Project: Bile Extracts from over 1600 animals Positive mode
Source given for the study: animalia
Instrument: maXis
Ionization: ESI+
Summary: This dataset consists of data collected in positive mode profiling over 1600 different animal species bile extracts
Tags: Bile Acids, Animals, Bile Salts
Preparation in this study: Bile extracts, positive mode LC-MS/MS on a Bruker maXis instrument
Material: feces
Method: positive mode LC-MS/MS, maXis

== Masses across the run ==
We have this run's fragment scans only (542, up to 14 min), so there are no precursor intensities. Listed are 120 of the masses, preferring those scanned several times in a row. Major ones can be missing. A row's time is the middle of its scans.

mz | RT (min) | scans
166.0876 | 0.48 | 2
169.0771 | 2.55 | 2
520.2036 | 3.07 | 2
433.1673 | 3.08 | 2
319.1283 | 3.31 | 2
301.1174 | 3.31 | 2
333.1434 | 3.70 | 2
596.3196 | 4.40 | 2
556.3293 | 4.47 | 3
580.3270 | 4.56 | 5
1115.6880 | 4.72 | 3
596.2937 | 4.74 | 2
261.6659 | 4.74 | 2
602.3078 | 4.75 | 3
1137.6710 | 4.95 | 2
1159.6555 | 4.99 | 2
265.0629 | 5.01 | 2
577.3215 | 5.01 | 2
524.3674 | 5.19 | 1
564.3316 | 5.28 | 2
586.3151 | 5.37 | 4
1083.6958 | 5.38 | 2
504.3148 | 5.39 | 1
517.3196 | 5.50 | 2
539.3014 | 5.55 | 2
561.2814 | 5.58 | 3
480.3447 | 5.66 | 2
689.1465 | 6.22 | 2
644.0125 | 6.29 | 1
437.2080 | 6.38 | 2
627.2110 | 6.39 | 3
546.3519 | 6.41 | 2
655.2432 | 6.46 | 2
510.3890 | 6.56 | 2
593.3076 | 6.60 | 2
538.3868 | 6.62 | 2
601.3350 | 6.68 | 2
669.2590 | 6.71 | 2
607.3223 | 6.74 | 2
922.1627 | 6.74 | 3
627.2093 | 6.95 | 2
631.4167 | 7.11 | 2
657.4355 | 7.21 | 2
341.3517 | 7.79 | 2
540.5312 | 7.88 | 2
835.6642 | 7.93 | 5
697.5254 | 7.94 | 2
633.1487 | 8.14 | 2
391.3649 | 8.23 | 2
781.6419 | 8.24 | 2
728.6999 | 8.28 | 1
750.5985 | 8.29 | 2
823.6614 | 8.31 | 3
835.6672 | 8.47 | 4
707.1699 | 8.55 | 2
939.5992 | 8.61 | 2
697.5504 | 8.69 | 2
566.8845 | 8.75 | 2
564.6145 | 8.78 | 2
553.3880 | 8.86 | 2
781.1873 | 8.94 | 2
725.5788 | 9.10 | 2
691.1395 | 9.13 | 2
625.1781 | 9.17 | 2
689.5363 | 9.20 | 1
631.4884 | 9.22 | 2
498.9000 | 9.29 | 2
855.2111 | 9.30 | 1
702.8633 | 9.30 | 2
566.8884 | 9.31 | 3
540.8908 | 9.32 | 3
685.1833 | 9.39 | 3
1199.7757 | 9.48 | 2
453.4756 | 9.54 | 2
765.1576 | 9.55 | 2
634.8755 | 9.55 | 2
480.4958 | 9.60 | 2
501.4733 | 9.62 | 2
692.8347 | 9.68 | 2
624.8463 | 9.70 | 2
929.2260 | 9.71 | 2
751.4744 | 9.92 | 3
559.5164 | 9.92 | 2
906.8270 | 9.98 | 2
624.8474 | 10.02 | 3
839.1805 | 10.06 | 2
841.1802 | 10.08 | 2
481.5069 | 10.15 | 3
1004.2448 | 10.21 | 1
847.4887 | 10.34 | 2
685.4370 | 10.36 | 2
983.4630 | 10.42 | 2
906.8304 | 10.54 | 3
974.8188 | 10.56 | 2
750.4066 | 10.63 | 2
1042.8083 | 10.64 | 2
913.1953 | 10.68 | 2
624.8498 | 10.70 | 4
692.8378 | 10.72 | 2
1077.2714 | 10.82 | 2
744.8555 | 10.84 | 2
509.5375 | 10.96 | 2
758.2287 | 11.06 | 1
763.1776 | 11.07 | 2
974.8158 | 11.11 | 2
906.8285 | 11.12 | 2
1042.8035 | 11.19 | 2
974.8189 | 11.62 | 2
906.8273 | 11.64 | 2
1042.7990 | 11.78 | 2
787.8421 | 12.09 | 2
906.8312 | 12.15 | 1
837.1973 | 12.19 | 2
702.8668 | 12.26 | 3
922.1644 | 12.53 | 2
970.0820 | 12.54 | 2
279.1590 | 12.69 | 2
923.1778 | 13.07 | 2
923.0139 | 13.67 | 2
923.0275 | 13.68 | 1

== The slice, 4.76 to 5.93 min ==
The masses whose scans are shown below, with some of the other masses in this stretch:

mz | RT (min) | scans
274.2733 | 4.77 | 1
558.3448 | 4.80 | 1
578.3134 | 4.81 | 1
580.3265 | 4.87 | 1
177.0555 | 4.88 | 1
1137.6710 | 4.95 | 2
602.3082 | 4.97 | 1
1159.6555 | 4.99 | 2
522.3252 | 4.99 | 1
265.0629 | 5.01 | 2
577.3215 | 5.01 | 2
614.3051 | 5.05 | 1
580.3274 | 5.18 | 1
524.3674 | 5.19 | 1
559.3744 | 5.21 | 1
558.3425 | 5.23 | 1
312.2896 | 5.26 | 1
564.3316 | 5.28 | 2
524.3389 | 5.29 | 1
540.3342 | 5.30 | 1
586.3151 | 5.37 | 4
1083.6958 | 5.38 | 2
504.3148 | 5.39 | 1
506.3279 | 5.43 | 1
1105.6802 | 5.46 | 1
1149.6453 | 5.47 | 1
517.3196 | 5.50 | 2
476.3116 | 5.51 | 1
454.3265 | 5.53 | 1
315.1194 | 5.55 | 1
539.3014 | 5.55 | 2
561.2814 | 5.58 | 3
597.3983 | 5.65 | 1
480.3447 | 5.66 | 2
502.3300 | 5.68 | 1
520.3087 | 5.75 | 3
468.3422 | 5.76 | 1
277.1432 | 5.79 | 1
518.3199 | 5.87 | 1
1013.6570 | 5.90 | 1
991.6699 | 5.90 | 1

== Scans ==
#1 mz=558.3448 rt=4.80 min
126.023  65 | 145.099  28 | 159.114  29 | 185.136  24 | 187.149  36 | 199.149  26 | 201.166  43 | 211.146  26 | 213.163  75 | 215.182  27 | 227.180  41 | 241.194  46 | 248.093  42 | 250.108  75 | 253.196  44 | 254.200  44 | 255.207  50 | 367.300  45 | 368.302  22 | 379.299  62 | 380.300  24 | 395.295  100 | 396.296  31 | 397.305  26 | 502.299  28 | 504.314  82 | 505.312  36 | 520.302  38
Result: [M+H]+ of C29H51NO7S; a weak lead is CC(CCCC(C)C1CCC2C3C(O)CC4CC(O)CCC4(C)C3CC(O)C12C)C(=O)NCCS(=O)(=O)O or something close to it. Estimated probability 0.51.
Structure candidates for C29H51NO7S [M+H]+, most likely first:
CC(CCCC(C)C1CCC2C3C(O)CC4CC(O)CCC4(C)C3CC(O)C12C)C(=O)NCCS(=O)(=O)O, p=0.14
CC(CCCC(C)C1C(O)CC2C3C(O)CC4CC(O)CCC4(C)C3CCC21C)C(=O)NCCS(=O)(=O)O (in silico), p=0.07
CC(CCCC(C)C1CCC2C3C(O)CC4CC(O)CC(O)C4(C)C3CCC12C)C(=O)NCCS(=O)(=O)O, p=0.04
other, p=0.75
Assigned peaks:
m/z 126.023 C2H8NO3S+
m/z 145.099 C11H13+
m/z 185.136 C11H21S+
m/z 187.149 C14H19+
m/z 199.149 C15H19+
m/z 201.166 C12H25S+
m/z 211.146 C16H19+
m/z 213.163 C16H21+
m/z 215.182 C13H27S+
m/z 227.180 C17H23+
m/z 241.194 C18H25+
m/z 250.108 C13H16NO4+
m/z 504.314 C29H46NO4S+ loss of 3 H2O

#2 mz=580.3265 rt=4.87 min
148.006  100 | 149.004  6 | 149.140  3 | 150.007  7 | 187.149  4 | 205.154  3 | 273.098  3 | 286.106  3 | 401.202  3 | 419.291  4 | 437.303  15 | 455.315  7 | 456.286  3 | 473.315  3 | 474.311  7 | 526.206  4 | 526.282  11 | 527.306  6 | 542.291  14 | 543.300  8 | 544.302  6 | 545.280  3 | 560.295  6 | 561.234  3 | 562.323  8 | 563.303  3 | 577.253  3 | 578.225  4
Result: Appears at about the same time as scan 1, and together they fit one molecule, C29H51NO7S, as [M+H]+ there and [M+Na]+ here. That would make the ion C29H51NNaO7S+.
Assigned peaks:
m/z 148.006 C4H6NO3S+
m/z 527.306 C28H47O7S+ loss of CH4NNa

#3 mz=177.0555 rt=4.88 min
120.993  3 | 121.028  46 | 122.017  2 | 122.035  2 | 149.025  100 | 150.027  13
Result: Composition C10H9O3+; not identified further. Estimated probability 1.00.
Structure candidates for C10H10O4 [M+H-H2O]+, most likely first:
Monoethyl phthalate, CCOC(=O)c1ccccc1C(=O)O, p=0.35
other, p=0.65
Assigned peaks:
m/z 121.028 C7H5O2+ loss of C3H4O
m/z 149.025 C8H5O3+ loss of C2H4

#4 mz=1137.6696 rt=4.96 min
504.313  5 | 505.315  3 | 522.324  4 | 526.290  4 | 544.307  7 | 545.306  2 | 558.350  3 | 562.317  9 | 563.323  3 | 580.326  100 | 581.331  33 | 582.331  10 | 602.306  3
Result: Tentative composition C58H102N2NaO14S2+. Some main peaks are unassigned, so the spectrum may be mixed.

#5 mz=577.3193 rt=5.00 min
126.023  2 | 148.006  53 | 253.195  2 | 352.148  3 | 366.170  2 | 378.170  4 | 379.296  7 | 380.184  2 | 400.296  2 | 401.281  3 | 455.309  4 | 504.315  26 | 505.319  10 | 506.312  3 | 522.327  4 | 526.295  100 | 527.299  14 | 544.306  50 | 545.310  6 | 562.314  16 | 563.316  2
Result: Tentative composition C30H50NaO7S+. Another ion of the same compound would help confirm this. Estimated probability 0.67.
Assigned peaks:
m/z 455.309 C27H44NaO4+ loss of C3H6O3S

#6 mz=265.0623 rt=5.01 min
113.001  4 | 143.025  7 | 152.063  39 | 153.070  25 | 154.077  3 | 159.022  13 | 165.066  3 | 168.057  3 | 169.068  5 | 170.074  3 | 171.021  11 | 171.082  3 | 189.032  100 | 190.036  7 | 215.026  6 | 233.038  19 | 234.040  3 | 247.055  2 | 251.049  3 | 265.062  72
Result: [M+H]+ of C13H13O4P, probably methyl diphenyl phosphate, COP(=O)(Oc1ccccc1)Oc1ccccc1. Estimated probability 0.70.
Structure candidates for C13H13O4P [M+H]+, most likely first:
methyl diphenyl phosphate, COP(=O)(Oc1ccccc1)Oc1ccccc1, p=0.70
other, p=0.30
Assigned peaks:
m/z 113.001 CH6O4P+ loss of C12H8
m/z 153.070 C12H9+ loss of CH5O4P
m/z 171.021 C7H8O3P+ from *P(=O)(OC)Oc1ccccc1
m/z 189.032 C7H10O4P+ from *OP(=O)(OC)Oc1ccccc1
m/z 233.038 C12H10O3P+ loss of CH4O
m/z 265.062 precursor

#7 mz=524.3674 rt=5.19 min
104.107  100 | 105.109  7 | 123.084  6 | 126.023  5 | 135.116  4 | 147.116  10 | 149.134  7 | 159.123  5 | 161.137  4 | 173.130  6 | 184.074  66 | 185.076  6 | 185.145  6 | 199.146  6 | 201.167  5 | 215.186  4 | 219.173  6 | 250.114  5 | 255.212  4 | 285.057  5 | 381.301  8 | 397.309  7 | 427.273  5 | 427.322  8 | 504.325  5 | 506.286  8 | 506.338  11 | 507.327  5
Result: [M+H]+ of LPC 18:0, C26H54NO7P (rule-based lipid annotation).
Assigned peaks:
m/z 104.107 C5H14NO+
m/z 135.116 C10H15+
m/z 147.116 C11H15+
m/z 199.146 C15H19+
m/z 219.173 C15H23O+
m/z 255.212 C19H27+
m/z 381.301 C23H41O4+

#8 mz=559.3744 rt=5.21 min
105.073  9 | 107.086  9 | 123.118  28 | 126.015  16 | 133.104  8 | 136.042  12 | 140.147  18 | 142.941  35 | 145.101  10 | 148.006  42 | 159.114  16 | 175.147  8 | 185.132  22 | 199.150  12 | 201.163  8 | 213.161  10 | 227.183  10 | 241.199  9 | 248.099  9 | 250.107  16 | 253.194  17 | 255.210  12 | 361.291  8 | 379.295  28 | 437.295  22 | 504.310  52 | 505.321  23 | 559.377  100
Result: Ion C29H55N2O6S+, likely [M+NH4]+ of C29H51NO6S; structure open. A better scan would help confirm this. Estimated probability 0.85.
Structure candidates for C29H51NO6S [M+NH4]+, most likely first:
3alpha,7alpha-dihydroxy-5beta-cholestan-26-oyl taurine, CC(CCCC(C)C1CCC2C3C(O)CC4CC(O)CCC4(C)C3CCC12C)C(=O)NCCS(=O)(=O)O, p=0.36
other, p=0.64
Assigned peaks:
m/z 105.073 C5H13S+
m/z 107.086 C8H11+
m/z 123.118 C9H15+
m/z 133.104 C7H17S+
m/z 136.042 C4H10NO2S+
m/z 145.101 C11H13+
m/z 148.006 C4H6NO3S+
m/z 175.147 C13H19+
m/z 185.132 C14H17+
m/z 199.150 C12H23S+
m/z 201.163 C15H21+
m/z 213.161 C11H21N2O2+
m/z 227.183 C14H27S+
m/z 241.199 C15H29S+
m/z 250.107 C13H16NO4+
m/z 253.194 C19H25+
m/z 255.210 C19H27+
m/z 437.295 C22H45O6S+ loss of C7H10N2
m/z 559.377 precursor

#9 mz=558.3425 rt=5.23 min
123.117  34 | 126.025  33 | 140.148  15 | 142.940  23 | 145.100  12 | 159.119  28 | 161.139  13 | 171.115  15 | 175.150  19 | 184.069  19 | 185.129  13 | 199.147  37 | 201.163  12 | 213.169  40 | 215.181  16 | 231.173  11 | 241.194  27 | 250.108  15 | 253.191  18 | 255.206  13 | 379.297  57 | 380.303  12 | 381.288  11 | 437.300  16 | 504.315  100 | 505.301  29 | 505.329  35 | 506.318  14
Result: Tentative composition C29H52NO7S+. Estimated probability 0.56.
Structure candidates for C29H51NO7S [M+H]+, most likely first:
CC(CCCC(C)C1CCC2C3C(O)CC4CC(O)CCC4(C)C3CC(O)C12C)C(=O)NCCS(=O)(=O)O, p=0.29
CC(CCCC(C)C1CCC2C3C(O)CC4CC(O)CC(O)C4(C)C3CCC12C)C(=O)NCCS(=O)(=O)O, p=0.03
other, p=0.68
Assigned peaks:
m/z 123.117 C9H15+
m/z 145.100 C11H13+
m/z 159.119 C9H19S+
m/z 175.150 C10H23S+
m/z 199.147 C15H19+
m/z 201.163 C15H21+
m/z 213.169 C13H25S+
m/z 231.173 C16H23O+
m/z 241.194 C18H25+
m/z 250.108 C13H16NO4+
m/z 379.297 C27H39O+
m/z 504.315 C29H46NO4S+ loss of 3 H2O
m/z 505.301 C29H45O5S+ loss of 2 H2O + NH3

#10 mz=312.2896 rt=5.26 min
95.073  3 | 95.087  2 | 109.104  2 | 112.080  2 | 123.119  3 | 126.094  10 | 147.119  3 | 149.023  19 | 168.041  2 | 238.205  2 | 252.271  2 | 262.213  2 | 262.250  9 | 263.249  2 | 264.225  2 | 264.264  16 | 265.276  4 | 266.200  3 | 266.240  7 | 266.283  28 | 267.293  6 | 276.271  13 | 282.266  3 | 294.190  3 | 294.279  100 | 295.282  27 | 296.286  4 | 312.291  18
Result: Composition C19H38NO2+; not identified further. A better scan would help confirm this. Estimated probability 0.98.
Assigned peaks:
m/z 262.250 C18H32N+
m/z 266.283 C18H36N+ loss of CH2O2
m/z 276.271 C19H34N+ loss of 2 H2O
m/z 294.279 C19H36NO+ loss of H2O
m/z 312.291 precursor

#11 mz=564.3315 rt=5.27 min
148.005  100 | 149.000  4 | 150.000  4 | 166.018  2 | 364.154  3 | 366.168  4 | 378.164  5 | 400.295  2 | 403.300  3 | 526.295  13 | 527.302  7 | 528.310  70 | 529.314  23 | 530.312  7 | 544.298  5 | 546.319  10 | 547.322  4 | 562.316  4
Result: Elutes with scan 8, and the two masses fit one molecule, C29H51NO6S, as [M+NH4]+ there and [M+Na]+ here. So this ion is probably C29H51NNaO6S+.
Assigned peaks:
m/z 546.319 C29H49NNaO5S+ loss of H2O

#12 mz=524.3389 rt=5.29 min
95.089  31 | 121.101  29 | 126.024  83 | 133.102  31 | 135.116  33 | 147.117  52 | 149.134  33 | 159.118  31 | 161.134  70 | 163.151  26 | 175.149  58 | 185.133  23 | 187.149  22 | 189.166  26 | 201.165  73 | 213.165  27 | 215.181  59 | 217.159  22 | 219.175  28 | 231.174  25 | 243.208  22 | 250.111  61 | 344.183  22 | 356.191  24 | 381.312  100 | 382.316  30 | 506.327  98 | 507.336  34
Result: [M+H-H2O]+ of C29H51NO6S; a weak lead is 3alpha,7alpha-dihydroxy-5beta-cholestan-26-oyl taurine, CC(CCCC(C)C1CCC2C3C(O)CC4CC(O)CCC4(C)C3CCC12C)C(=O)NCCS(=O)(=O)O or something close to it. Estimated probability 0.51. Likely class: Steroids and steroid derivatives.
Structure candidates for C29H51NO6S [M+H-H2O]+, most likely first:
3alpha,7alpha-dihydroxy-5beta-cholestan-26-oyl taurine, CC(CCCC(C)C1CCC2C3C(O)CC4CC(O)CCC4(C)C3CCC12C)C(=O)NCCS(=O)(=O)O, p=0.41
other, p=0.59
Assigned peaks:
m/z 121.101 C9H13+
m/z 133.102 C10H13+
m/z 135.116 C10H15+
m/z 147.117 C11H15+
m/z 159.118 C12H15+
m/z 161.134 C9H21S+
m/z 175.149 C13H19+
m/z 185.133 C14H17+
m/z 187.149 C14H19+
m/z 189.166 C11H25S+
m/z 215.181 C13H27S+
m/z 217.159 C15H21O+
m/z 219.175 C15H23O+
m/z 231.174 C16H23O+
m/z 243.208 C18H27+
m/z 250.111 C10H20NO4S+
m/z 356.191 C18H30NO4S+ loss of C11H20O
m/z 381.312 C27H41O+
m/z 506.327 C29H48NO4S+ loss of H2O

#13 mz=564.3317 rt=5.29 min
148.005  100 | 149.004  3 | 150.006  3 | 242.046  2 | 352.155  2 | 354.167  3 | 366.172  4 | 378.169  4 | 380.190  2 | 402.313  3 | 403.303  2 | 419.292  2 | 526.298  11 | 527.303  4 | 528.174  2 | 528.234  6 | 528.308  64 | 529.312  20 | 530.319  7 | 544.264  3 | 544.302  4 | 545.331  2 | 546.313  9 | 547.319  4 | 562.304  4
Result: Comes out with scan 8, and the two masses fit one molecule, C29H51NO6S, as [M+NH4]+ there and [M+Na]+ here. That would make the ion C29H51NNaO6S+.
Assigned peaks:
m/z 148.005 C4H6NO3S+
m/z 378.169 C18H29NNaO4S+ loss of C11H22O2

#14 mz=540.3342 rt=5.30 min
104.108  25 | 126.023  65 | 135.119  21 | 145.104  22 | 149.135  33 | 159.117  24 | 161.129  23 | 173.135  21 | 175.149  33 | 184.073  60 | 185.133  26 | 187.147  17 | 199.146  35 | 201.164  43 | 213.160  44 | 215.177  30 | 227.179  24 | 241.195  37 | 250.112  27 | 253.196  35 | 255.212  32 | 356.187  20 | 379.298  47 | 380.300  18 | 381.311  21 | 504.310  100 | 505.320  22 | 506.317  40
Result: Level 4: C29H50NO6S+.
Assigned peaks:
m/z 104.108 C5H14NO+
m/z 126.023 C2H8NO3S+
m/z 145.104 C8H17S+
m/z 159.117 C12H15+
m/z 173.135 C10H21S+
m/z 175.149 C13H19+
m/z 185.133 C14H17+
m/z 187.147 C14H19+
m/z 199.146 C15H19+
m/z 201.164 C15H21+
m/z 215.177 C16H23+
m/z 227.179 C17H23+
m/z 241.195 C18H25+
m/z 250.112 C10H20NO4S+
m/z 356.187 C18H30NO4S+ loss of C11H20O2
m/z 379.298 C27H39O+
m/z 381.311 C27H41O+
m/z 504.310 C29H46NO4S+ loss of 2 H2O

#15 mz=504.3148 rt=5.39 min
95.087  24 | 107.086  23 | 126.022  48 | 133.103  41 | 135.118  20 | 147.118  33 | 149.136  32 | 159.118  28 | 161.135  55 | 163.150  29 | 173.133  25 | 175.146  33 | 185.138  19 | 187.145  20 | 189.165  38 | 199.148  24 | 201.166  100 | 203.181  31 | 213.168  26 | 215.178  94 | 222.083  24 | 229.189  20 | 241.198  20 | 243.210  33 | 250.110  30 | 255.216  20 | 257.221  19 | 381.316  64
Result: Tentative composition C29H46NO4S+. Possibly formed in the source. Estimated probability 0.63.
Assigned peaks:
m/z 107.086 C8H11+
m/z 126.022 C2H8NO3S+
m/z 133.103 C7H17S+
m/z 135.118 C10H15+
m/z 147.118 C8H19S+
m/z 159.118 C12H15+
m/z 161.135 C9H21S+
m/z 173.133 C13H17+
m/z 175.146 C13H19+
m/z 189.165 C11H25S+
m/z 199.148 C15H19+
m/z 201.166 C12H25S+
m/z 213.168 C13H25S+
m/z 215.178 C16H23+
m/z 241.198 C15H29S+
m/z 243.210 C18H27+
m/z 250.110 C10H20NO4S+
m/z 255.216 C16H31S+

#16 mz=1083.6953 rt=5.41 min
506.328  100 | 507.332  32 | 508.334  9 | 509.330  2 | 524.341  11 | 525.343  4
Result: Composition C58H103N2O12S2+; not identified further. Estimated probability 0.94.

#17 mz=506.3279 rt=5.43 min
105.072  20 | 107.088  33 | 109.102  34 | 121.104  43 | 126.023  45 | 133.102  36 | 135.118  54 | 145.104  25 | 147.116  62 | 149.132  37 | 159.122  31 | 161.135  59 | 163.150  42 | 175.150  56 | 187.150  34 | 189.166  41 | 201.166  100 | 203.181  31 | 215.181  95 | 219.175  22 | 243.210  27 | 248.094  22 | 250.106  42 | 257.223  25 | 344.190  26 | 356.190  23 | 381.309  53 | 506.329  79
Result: Composition C29H48NO4S+; not identified further. Estimated probability 1.00. Likely class: Steroids and steroid derivatives.
Assigned peaks:
m/z 105.072 C5H13S+
m/z 109.102 C8H13+
m/z 126.023 C2H8NO3S+
m/z 133.102 C10H13+
m/z 135.118 C10H15+
m/z 145.104 C8H17S+
m/z 147.116 C11H15+
m/z 149.132 C11H17+
m/z 161.135 C9H21S+
m/z 175.150 C10H23S+
m/z 187.150 C11H23S+
m/z 189.166 C11H25S+
m/z 201.166 C12H25S+
m/z 203.181 C12H27S+
m/z 219.175 C15H23O+
m/z 243.210 C18H27+
m/z 248.094 C10H18NO4S+
m/z 250.106 C13H16NO4+
m/z 344.190 C17H30NO4S+ loss of C12H18
m/z 356.190 C18H30NO4S+ loss of C11H18
m/z 506.329 precursor

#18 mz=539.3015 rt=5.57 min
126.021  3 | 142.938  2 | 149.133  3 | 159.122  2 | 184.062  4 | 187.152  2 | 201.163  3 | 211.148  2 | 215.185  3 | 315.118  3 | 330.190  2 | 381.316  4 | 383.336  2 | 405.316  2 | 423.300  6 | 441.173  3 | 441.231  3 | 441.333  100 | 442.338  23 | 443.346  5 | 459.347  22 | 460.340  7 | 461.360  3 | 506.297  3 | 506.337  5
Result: Ion C27H48NaO7S+, likely [M+Na]+ of C27H48O7S; structure open. Estimated probability 0.95. Likely class: Steroids and steroid derivatives.
Assigned peaks:
m/z 441.333 C27H46NaO3+ loss of H2O4S
m/z 443.346 C27H48NaO3+ loss of O4S
m/z 459.347 C27H48NaO4+ loss of SO3

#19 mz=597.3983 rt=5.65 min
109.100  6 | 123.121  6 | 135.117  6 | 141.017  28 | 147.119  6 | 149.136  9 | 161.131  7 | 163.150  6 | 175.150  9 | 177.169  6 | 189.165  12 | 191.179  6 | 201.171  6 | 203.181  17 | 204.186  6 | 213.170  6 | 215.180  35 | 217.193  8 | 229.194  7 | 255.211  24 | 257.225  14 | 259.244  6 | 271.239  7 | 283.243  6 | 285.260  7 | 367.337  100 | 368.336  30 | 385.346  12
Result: Ion C33H57O9+, likely [M+H]+ of C33H56O9; structure open. Estimated probability 0.95.
Assigned peaks:
m/z 109.100 C8H13+
m/z 135.117 C10H15+
m/z 141.017 C6H5O4+
m/z 161.131 C12H17+
m/z 189.165 C14H21+
m/z 191.179 C14H23+
m/z 203.181 C15H23+
m/z 215.180 C16H23+
m/z 217.193 C16H25+
m/z 229.194 C17H25+
m/z 255.211 C19H27+
m/z 257.225 C19H29+
m/z 271.239 C20H31+
m/z 283.243 C21H31+
m/z 285.260 C21H33+
m/z 367.337 C27H43+
m/z 385.346 C27H45O+

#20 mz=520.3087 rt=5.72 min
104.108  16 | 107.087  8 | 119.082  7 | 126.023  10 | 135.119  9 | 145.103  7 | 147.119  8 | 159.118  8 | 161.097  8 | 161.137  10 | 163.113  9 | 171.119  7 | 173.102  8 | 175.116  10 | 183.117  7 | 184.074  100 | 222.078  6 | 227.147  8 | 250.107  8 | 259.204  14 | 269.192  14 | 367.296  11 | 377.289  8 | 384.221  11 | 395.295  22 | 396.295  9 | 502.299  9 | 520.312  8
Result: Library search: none. Candidate ion formulas, none certain: C29H46NO5S+, score 0.60. Assuming C29H46NO5S+: peaks explained: 502.299 C29H44NO4S+, 396.295 C23H42NO2S+, 384.221 C20H34NO4S+, 377.289 C24H41OS+, 367.296 C26H39O+, 259.204 C18H27O+, 250.107 C13H16NO4+, 227.147 C13H23OS+, 222.078 C8H16NO4S+, 183.117 C14H15+, 175.116 C9H19OS+, 171.119 C10H19S+, 163.113 C11H15O+, 161.137 C9H21S+, 161.097 C11H13O+, 159.118 C12H15+, 147.119 C8H19S+, 145.103 C8H17S+, 126.023 C2H8NO3S+, 107.087 C8H11+, 104.108 C5H14NO+.

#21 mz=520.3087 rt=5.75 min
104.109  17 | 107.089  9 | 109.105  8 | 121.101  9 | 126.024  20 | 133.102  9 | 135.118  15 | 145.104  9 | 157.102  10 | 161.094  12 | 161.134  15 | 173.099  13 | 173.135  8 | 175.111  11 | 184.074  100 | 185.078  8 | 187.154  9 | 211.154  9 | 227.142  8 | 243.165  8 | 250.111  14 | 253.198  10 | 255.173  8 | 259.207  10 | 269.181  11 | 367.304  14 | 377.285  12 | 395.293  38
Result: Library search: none. No formula scored well. Low-mass fragments fit 135.118 C10H15+, 121.101 C9H13+.

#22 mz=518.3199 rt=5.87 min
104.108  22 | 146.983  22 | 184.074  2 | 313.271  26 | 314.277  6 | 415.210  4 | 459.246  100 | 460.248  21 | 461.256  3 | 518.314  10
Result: Lipid LPC 16:0 (C24H50NO7P, [M+Na]+); chains and positions are not fixed. Estimated probability 0.96.
Assigned peaks:
m/z 104.108 C5H14NO+
m/z 313.271 C19H37O3+
m/z 459.246 C21H41NaO7P+ loss of C3H9N

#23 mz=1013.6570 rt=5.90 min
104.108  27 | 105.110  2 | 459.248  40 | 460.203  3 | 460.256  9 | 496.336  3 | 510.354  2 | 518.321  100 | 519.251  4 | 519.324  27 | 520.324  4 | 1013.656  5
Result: Appears at about the same time as scan 22, and the two masses fit one molecule, C24H50NO7P, as [M+Na]+ there and [2M+Na]+ here. So this ion is probably C48H100N2NaO14P2+.
Assigned peaks:
m/z 104.108 C5H14NO+
m/z 1013.656 precursor

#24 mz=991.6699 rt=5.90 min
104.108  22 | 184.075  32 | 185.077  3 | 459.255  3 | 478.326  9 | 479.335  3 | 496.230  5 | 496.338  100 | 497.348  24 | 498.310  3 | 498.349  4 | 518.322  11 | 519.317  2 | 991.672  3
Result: Comes out with scan 22, and together they fit one molecule, C24H50NO7P, as [M+Na]+ there and [2M+H]+ here. The ion is then C48H101N2O14P2+.
Assigned peaks:
m/z 104.108 C5H14NO+
m/z 991.672 precursor

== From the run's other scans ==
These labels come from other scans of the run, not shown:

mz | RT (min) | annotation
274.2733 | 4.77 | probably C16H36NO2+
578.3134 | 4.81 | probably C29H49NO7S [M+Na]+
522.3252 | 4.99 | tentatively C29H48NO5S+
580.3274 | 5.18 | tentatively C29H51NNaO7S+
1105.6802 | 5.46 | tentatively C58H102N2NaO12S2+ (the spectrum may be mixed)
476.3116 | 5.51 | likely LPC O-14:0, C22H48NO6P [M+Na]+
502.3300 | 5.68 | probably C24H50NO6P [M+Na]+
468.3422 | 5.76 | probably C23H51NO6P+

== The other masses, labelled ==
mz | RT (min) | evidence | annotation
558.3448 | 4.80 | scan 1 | tentatively CC(CCCC(C)C1CCC2C3C(O)CC4CC(O)CCC4(C)C3CC(O)C12C)C(=O)NCCS(=O)(=O)O or an isomer, C29H51NO7S [M+H]+
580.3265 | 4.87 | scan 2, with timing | probably [M+Na]+ of the molecule that gives 558.3448 (C29H51NO7S)
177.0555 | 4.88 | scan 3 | C10H9O3+
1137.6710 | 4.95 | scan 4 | tentatively C58H102N2NaO14S2+ (the spectrum may be mixed)
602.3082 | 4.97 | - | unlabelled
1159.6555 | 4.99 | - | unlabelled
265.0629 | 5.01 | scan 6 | likely methyl diphenyl phosphate, C13H13O4P [M+H]+, usually a lab contaminant
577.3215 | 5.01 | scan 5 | tentatively C30H50NaO7S+
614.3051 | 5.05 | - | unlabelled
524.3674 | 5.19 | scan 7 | LPC 18:0, C26H54NO7P [M+H]+
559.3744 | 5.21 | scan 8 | probably C29H51NO6S [M+NH4]+
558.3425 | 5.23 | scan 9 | tentatively C29H52NO7S+
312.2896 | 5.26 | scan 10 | probably C19H38NO2+
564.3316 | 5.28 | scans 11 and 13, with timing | probably [M+Na]+ of the molecule that gives 559.3744 (C29H51NO6S)
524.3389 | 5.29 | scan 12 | tentatively 3alpha,7alpha-dihydroxy-5beta-cholestan-26-oyl taurine or an isomer, C29H51NO6S [M+H-H2O]+
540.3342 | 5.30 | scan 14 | C29H50NO6S+
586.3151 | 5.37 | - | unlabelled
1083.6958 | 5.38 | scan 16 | C58H103N2O12S2+
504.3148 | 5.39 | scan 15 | tentatively C29H46NO4S+
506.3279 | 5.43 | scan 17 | C29H48NO4S+
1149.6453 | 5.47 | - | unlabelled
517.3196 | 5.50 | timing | probably [M+H]+ of the molecule that gives 539.3014 (C27H48O7S)
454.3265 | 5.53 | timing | probably [M+H]+ of the molecule that gives 476.3116 (likely LPC O-14:0)
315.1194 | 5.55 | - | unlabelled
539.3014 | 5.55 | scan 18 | probably C27H48O7S [M+Na]+
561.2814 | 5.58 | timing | probably [M+2Na-H]+ of the molecule that gives 539.3014 (C27H48O7S)
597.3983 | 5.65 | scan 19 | probably C33H56O9 [M+H]+
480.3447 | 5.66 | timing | probably [M+H]+ of the molecule that gives 502.3300 (C24H50NO6P)
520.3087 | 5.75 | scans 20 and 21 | unlabelled
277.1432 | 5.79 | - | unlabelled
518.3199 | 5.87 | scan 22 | LPC 16:0, C24H50NO7P [M+Na]+
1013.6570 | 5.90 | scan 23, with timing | probably [2M+Na]+ of the molecule that gives 518.3199 (LPC 16:0)
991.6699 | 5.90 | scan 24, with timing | probably [2M+H]+ of the molecule that gives 518.3199 (LPC 16:0)

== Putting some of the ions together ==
- At 4.80 min, 2 masses probably come from one molecule, tentatively CC(CCCC(C)C1CCC2C3C(O)CC4CC(O)CCC4(C)C3CC(O)C12C)C(=O)NCCS(=O)(=O)O or an isomer (C29H51NO7S): 558.3448 [M+H]+ and 580.3265 [M+Na]+.
- At 5.21 min, 2 masses probably come from one molecule, C29H51NO6S: 559.3744 [M+NH4]+ and 564.3316 [M+Na]+.
- At 5.51 min, 2 masses probably come from one molecule, likely LPC O-14:0 (C22H48NO6P): 476.3116 [M+Na]+ and 454.3265 [M+H]+.
- At 5.55 min, 3 masses probably come from one molecule, C27H48O7S: 539.3014 [M+Na]+, 517.3196 [M+H]+ and 561.2814 [M+2Na-H]+.
- At 5.68 min, 2 masses probably come from one molecule, C24H50NO6P: 502.3300 [M+Na]+ and 480.3447 [M+H]+.
- At 5.87 min, 3 masses probably come from one molecule, LPC 16:0 (C24H50NO7P): 518.3199 [M+Na]+, 991.6699 [2M+H]+ and 1013.6570 [2M+Na]+.